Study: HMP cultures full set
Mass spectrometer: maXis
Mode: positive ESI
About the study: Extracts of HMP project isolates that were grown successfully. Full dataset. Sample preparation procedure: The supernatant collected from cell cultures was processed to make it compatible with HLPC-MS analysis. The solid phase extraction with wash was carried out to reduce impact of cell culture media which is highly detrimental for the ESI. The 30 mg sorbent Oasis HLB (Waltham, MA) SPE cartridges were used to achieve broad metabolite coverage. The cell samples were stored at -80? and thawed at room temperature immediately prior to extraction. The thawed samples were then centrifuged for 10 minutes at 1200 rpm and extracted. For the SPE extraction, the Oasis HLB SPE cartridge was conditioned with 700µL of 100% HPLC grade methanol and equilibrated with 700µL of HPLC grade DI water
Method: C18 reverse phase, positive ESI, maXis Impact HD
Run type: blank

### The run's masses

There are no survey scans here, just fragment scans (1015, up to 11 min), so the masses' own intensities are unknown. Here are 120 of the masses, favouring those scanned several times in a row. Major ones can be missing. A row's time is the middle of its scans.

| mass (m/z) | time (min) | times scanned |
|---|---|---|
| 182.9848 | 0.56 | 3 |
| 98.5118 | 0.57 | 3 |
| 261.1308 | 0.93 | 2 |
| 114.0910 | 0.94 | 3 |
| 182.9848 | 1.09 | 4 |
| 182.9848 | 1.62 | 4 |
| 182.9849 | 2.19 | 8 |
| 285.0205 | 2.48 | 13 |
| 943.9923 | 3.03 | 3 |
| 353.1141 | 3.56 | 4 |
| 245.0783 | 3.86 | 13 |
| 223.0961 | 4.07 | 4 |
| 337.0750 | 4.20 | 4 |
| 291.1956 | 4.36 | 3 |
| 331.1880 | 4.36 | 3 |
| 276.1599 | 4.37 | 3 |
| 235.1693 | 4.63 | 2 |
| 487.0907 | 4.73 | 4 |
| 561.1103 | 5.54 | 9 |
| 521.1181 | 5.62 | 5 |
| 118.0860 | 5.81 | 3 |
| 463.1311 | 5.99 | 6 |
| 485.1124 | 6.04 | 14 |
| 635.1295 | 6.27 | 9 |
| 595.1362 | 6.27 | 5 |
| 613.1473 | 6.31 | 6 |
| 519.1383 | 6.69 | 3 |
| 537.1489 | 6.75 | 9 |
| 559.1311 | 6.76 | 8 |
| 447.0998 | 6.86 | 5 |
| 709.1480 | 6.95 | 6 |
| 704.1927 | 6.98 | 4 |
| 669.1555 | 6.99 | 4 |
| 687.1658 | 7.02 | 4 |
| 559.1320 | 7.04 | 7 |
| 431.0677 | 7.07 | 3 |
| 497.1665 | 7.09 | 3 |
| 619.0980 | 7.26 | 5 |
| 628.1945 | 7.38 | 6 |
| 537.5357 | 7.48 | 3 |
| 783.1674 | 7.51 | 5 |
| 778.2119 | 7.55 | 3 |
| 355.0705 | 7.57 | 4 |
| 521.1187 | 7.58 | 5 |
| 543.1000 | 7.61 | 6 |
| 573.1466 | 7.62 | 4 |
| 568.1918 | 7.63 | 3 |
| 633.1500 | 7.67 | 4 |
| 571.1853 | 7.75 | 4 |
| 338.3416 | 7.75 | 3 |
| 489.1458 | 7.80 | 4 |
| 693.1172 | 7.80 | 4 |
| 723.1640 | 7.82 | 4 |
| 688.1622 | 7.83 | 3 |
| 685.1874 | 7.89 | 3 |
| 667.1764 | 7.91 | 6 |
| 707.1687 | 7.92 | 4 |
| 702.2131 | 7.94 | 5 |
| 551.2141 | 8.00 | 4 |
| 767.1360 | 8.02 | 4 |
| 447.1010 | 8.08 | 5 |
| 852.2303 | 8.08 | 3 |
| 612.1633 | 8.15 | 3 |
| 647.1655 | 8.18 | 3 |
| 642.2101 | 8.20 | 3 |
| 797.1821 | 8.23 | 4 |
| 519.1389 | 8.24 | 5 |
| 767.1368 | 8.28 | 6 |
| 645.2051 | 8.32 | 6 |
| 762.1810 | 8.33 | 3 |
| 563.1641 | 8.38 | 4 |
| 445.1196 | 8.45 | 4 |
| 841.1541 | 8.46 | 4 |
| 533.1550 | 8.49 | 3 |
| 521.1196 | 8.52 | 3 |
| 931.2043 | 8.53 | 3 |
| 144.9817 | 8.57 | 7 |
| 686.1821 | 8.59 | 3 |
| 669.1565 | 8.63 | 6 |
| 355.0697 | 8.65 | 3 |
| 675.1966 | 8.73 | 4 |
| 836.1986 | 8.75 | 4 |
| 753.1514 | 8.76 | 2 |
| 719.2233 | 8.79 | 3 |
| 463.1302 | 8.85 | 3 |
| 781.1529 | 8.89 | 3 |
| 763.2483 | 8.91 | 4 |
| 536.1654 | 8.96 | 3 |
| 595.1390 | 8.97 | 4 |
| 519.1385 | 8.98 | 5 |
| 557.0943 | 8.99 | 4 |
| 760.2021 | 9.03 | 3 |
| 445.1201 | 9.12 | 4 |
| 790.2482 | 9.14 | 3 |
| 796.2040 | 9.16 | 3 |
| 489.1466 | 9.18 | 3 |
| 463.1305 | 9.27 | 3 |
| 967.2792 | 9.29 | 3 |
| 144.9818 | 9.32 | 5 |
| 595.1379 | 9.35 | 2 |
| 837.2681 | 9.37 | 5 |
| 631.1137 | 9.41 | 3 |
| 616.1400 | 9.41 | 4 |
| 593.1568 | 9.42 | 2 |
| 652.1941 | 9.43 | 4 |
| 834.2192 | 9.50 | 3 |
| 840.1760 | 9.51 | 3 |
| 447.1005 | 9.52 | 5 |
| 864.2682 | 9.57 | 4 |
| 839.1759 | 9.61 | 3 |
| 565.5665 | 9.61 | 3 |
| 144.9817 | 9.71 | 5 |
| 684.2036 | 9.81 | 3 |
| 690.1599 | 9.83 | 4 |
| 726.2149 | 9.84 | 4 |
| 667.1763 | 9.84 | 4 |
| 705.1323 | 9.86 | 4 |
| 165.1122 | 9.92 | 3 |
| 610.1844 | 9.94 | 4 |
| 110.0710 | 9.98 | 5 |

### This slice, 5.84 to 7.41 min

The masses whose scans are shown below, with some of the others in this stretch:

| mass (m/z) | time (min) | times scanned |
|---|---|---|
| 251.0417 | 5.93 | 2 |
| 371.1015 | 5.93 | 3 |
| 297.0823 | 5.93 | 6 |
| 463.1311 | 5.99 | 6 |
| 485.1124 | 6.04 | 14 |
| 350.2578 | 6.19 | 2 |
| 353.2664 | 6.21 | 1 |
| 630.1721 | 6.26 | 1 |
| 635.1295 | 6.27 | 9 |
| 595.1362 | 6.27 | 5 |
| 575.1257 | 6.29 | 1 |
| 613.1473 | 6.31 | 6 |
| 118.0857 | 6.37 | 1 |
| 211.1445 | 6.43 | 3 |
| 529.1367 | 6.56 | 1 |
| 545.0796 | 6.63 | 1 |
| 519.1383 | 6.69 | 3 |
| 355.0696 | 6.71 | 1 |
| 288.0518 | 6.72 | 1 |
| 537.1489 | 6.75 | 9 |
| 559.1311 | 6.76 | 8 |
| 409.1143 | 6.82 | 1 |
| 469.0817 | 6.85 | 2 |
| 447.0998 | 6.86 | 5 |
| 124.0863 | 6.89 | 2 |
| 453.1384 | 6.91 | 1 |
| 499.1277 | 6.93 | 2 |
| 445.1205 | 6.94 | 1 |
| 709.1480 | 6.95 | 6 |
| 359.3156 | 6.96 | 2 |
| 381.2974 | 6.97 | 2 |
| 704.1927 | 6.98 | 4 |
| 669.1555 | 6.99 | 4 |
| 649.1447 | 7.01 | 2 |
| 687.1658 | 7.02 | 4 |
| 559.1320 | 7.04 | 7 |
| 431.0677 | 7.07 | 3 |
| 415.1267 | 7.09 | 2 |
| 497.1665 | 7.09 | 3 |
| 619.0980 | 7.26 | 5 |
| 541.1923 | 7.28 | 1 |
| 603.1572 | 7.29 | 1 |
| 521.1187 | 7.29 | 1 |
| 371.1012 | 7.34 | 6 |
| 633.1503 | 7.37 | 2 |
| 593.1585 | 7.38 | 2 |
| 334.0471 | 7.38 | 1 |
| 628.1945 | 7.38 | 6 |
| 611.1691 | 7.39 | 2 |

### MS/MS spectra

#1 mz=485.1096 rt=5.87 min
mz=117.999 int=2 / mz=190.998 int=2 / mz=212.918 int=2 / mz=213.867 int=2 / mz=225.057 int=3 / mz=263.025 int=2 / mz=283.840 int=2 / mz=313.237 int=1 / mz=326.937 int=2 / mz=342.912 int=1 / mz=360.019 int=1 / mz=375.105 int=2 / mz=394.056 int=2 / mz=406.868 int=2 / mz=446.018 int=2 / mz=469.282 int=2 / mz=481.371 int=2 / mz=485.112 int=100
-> Best ion formula, uncertain: C23H21F3N2NaO3S+. This ion alone may not settle the call.

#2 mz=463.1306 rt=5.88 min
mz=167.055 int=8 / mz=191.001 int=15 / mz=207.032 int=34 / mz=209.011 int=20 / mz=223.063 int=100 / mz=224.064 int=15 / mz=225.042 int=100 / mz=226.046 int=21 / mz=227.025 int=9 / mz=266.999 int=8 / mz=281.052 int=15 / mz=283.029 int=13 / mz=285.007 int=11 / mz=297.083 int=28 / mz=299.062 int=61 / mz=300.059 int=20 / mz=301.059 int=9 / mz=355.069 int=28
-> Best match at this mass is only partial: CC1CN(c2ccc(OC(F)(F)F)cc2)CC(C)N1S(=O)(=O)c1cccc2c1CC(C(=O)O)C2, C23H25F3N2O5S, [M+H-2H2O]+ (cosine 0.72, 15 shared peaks).

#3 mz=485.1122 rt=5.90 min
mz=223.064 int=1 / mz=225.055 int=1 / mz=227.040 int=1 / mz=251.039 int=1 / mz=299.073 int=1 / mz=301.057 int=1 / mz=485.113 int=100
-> Best ion formula, uncertain: C23H21F3N2NaO3S+. This ion alone may not settle the call.

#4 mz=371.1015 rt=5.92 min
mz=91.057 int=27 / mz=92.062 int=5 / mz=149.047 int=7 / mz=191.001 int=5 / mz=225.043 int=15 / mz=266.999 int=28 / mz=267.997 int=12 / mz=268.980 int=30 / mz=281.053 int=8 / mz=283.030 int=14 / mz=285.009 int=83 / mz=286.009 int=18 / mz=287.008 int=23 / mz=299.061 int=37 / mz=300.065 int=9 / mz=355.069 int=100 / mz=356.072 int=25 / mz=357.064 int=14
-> Reads as siloxane background ion.

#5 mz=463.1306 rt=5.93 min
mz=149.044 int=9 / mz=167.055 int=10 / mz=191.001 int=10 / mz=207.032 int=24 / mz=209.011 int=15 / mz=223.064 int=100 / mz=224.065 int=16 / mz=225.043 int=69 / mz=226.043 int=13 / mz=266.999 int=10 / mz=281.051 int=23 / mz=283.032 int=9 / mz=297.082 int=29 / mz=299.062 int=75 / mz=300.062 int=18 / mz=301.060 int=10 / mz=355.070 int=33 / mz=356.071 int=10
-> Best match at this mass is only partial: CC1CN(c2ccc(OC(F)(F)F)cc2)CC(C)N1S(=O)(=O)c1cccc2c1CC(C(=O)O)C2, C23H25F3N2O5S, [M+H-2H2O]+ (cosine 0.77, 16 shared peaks).

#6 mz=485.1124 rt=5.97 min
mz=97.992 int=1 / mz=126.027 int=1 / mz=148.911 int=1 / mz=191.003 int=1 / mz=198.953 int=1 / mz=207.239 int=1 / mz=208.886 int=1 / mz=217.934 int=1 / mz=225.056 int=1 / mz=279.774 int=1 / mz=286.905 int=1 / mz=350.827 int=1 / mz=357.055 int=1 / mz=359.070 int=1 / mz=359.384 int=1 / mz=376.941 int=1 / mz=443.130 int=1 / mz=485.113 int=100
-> Best ion formula, uncertain: C23H21F3N2NaO3S+. This ion alone may not settle the call.

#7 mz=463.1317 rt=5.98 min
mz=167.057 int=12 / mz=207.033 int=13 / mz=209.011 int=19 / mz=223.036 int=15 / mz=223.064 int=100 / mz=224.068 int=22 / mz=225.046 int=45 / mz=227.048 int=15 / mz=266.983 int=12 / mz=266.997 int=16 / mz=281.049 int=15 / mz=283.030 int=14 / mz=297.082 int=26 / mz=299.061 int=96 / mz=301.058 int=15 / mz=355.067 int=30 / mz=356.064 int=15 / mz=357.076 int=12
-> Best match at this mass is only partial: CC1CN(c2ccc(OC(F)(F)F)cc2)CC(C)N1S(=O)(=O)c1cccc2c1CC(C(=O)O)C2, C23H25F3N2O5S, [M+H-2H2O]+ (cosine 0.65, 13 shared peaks).

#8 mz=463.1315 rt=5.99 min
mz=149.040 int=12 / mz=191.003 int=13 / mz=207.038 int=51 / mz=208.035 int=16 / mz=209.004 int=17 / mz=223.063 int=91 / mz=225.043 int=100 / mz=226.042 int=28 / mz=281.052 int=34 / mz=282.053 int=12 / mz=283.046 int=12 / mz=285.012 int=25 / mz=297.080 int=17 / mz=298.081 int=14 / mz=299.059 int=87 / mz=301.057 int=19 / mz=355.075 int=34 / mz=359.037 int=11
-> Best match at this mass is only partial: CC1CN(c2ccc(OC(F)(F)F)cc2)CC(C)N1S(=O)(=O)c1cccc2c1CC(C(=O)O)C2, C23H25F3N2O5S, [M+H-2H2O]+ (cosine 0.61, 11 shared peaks).

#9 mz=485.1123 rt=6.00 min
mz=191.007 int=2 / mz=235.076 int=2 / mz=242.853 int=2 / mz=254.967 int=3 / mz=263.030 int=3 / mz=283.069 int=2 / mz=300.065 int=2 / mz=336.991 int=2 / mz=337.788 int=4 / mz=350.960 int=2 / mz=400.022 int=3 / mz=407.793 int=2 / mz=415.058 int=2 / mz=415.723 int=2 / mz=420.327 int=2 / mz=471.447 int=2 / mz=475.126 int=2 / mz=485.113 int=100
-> Best ion formula, uncertain: C23H21F3N2NaO3S+. This ion alone may not settle the call.

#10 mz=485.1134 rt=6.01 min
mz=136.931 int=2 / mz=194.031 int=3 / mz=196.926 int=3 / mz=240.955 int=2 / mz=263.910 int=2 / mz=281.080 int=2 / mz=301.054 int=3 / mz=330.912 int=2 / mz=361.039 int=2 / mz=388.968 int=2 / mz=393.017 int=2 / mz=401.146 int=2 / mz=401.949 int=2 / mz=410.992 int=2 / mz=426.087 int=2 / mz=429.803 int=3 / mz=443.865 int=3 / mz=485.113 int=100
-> Composition C23H21F3N2NaO3S+; not identified further. This ion alone may not settle the call.

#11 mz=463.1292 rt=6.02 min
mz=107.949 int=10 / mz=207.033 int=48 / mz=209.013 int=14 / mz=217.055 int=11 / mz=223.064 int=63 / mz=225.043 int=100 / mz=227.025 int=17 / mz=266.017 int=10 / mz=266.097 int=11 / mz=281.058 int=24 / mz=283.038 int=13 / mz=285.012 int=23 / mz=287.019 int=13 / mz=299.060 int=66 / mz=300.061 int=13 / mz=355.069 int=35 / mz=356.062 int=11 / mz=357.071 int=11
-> Reads as siloxane background ion.

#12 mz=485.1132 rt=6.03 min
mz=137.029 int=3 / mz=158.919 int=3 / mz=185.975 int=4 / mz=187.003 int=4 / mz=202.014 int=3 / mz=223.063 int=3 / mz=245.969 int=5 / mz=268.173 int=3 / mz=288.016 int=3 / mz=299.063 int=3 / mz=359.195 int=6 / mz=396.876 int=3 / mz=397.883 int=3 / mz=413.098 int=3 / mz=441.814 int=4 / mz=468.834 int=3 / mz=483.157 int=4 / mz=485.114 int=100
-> Best ion formula, uncertain: C23H21F3N2NaO3S+. This ion alone may not settle the call.

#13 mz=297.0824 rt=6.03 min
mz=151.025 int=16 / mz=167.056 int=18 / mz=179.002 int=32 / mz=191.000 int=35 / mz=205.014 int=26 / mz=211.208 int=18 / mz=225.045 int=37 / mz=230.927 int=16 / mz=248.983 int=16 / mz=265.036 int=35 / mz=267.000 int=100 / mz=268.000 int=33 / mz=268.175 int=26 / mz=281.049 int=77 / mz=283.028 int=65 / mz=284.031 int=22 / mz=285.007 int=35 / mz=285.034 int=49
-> Mass differences fit C6H10O4 to 151.025.

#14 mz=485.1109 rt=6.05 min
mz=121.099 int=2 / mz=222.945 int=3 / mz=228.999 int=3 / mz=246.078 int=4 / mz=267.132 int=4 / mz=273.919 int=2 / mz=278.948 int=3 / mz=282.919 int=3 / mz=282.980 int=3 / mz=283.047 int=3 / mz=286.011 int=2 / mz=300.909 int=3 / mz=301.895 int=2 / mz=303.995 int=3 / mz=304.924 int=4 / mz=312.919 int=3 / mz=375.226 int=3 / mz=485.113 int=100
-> Best ion formula, uncertain: C23H21F3N2NaO3S+. This ion alone may not settle the call.

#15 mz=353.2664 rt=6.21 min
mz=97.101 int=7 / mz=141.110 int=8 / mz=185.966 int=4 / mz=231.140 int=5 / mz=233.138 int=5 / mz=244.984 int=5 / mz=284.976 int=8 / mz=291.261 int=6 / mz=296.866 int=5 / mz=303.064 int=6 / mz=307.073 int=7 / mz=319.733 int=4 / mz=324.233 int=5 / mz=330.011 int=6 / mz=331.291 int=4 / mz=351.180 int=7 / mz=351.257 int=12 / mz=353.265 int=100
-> Composition C19H38NaO4+; not identified further. This ion alone may not settle the call.

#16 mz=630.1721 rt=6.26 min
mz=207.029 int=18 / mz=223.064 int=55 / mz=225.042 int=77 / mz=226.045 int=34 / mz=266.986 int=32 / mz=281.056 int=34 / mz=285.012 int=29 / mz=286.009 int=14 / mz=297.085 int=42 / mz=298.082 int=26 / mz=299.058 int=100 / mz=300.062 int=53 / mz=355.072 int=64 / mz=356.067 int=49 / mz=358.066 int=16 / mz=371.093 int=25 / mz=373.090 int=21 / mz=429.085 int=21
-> Reads as siloxane background ion. A better scan would help confirm this.

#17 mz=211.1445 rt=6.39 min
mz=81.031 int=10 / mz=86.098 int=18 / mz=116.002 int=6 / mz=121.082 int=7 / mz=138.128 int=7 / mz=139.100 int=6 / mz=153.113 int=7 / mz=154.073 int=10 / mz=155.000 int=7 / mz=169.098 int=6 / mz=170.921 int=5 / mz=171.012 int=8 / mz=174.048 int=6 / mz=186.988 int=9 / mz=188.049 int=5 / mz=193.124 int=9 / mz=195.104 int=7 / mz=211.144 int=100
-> Best ion formula, uncertain: C11H19N2O2+.

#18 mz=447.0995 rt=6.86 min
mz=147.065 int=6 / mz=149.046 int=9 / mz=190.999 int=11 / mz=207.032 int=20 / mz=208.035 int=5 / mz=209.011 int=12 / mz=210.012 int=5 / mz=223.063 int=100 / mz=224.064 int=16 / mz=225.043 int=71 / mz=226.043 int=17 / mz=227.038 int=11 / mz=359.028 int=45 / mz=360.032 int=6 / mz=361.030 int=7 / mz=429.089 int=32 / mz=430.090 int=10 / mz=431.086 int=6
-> Reads as siloxane background ion.

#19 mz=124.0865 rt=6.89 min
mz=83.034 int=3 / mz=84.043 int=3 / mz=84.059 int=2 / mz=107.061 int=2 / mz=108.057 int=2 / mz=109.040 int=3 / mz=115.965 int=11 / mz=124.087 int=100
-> Likely formula C6H9N3 ([M+H]+, ion C6H10N3+).

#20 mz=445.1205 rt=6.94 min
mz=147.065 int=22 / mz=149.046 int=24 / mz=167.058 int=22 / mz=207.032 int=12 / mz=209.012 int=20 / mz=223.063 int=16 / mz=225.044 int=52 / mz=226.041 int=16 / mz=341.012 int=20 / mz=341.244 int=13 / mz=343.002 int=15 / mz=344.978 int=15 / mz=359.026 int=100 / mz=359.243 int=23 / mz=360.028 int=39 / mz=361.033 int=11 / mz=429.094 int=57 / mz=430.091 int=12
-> Reads as siloxane background ion.

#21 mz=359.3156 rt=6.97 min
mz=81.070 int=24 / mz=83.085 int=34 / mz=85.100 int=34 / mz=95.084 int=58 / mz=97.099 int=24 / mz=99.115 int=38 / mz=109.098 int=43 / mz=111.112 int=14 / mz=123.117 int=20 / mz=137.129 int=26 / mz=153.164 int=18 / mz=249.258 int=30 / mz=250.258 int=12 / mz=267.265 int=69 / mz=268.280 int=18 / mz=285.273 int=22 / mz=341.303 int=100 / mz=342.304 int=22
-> Composition C21H43O4+; not identified further. A better scan would help confirm this. Much of the strong signal is not assigned to this ion.

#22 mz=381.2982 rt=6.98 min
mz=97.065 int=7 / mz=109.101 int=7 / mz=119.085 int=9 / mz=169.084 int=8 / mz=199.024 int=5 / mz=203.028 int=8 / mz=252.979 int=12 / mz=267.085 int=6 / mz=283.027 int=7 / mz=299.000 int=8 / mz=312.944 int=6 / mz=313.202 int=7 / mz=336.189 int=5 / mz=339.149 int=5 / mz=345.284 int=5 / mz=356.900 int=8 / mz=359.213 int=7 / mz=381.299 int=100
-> Composition C21H42NaO4+; not identified further. This ion alone may not settle the call.

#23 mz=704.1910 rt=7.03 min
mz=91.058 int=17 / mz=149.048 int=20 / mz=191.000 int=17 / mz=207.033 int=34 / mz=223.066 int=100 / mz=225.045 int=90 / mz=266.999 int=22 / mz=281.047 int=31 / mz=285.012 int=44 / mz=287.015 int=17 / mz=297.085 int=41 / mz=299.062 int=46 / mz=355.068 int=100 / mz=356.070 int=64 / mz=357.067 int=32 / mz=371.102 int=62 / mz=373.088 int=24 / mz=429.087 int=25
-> Reads as siloxane background ion.

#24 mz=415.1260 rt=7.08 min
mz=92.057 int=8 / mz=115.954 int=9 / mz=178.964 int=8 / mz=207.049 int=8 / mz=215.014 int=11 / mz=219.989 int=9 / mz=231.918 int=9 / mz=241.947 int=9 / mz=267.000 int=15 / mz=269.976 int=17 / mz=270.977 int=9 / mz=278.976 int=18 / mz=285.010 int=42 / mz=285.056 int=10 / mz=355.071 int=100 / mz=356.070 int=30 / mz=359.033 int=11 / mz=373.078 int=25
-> Mass differences fit C3H6 to 373.078.

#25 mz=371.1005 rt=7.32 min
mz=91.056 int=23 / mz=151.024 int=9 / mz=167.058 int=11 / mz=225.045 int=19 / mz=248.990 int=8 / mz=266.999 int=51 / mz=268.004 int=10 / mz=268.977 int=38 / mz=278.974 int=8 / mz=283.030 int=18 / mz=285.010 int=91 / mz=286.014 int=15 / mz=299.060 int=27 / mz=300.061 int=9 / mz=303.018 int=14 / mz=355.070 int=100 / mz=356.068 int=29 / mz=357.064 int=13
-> Reads as siloxane background ion.

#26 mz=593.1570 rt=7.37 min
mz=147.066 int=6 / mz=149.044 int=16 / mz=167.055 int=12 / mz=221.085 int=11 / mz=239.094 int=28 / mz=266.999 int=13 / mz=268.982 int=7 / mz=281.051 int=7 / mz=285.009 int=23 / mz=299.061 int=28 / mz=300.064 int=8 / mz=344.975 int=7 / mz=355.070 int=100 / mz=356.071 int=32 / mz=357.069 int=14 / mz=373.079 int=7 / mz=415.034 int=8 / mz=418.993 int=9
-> Reads as siloxane background ion.

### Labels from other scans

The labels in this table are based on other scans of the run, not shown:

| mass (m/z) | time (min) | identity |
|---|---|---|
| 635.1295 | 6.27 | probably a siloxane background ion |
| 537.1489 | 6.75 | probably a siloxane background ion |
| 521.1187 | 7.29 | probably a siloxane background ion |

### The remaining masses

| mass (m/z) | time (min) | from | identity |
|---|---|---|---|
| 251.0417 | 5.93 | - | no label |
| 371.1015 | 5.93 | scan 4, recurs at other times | probably a siloxane background ion (perhaps background, or a peak's tail) |
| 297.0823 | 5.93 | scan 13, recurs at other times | no label (perhaps background, or a peak's tail) |
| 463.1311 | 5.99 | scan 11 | probably a siloxane background ion |
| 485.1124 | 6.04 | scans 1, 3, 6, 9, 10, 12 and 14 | tentatively C23H21F3N2NaO3S+ |
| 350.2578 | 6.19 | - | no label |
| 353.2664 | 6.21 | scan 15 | probably C19H38NaO4+ |
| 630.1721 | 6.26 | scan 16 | probably a siloxane background ion |
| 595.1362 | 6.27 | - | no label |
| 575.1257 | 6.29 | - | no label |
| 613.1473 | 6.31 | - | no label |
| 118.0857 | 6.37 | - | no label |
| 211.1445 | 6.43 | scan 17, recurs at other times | tentatively C11H19N2O2+ (perhaps background, or a peak's tail) |
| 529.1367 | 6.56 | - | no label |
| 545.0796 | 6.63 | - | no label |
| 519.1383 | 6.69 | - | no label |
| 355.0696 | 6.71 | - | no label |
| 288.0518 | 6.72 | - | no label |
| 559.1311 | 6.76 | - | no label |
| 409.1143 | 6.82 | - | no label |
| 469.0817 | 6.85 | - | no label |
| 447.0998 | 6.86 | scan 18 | probably a siloxane background ion |
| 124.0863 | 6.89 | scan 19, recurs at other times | probably C6H9N3 [M+H]+ (perhaps background, or a peak's tail) |
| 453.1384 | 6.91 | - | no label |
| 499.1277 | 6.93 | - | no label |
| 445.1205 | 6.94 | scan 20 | probably a siloxane background ion |
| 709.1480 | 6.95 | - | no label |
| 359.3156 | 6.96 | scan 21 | probably C21H43O4+ (the spectrum may be mixed) |
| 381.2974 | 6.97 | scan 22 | probably C21H42NaO4+ |
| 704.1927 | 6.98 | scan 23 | probably a siloxane background ion |
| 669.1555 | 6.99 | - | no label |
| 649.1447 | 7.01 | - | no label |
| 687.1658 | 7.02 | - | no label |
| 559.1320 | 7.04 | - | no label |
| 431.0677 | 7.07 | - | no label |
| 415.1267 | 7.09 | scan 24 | no label |
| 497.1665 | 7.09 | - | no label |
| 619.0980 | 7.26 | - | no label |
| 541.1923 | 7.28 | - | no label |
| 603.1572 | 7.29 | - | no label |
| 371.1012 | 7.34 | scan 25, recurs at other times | probably a siloxane background ion (perhaps background, or a peak's tail) |
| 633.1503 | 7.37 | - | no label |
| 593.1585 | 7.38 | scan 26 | probably a siloxane background ion |
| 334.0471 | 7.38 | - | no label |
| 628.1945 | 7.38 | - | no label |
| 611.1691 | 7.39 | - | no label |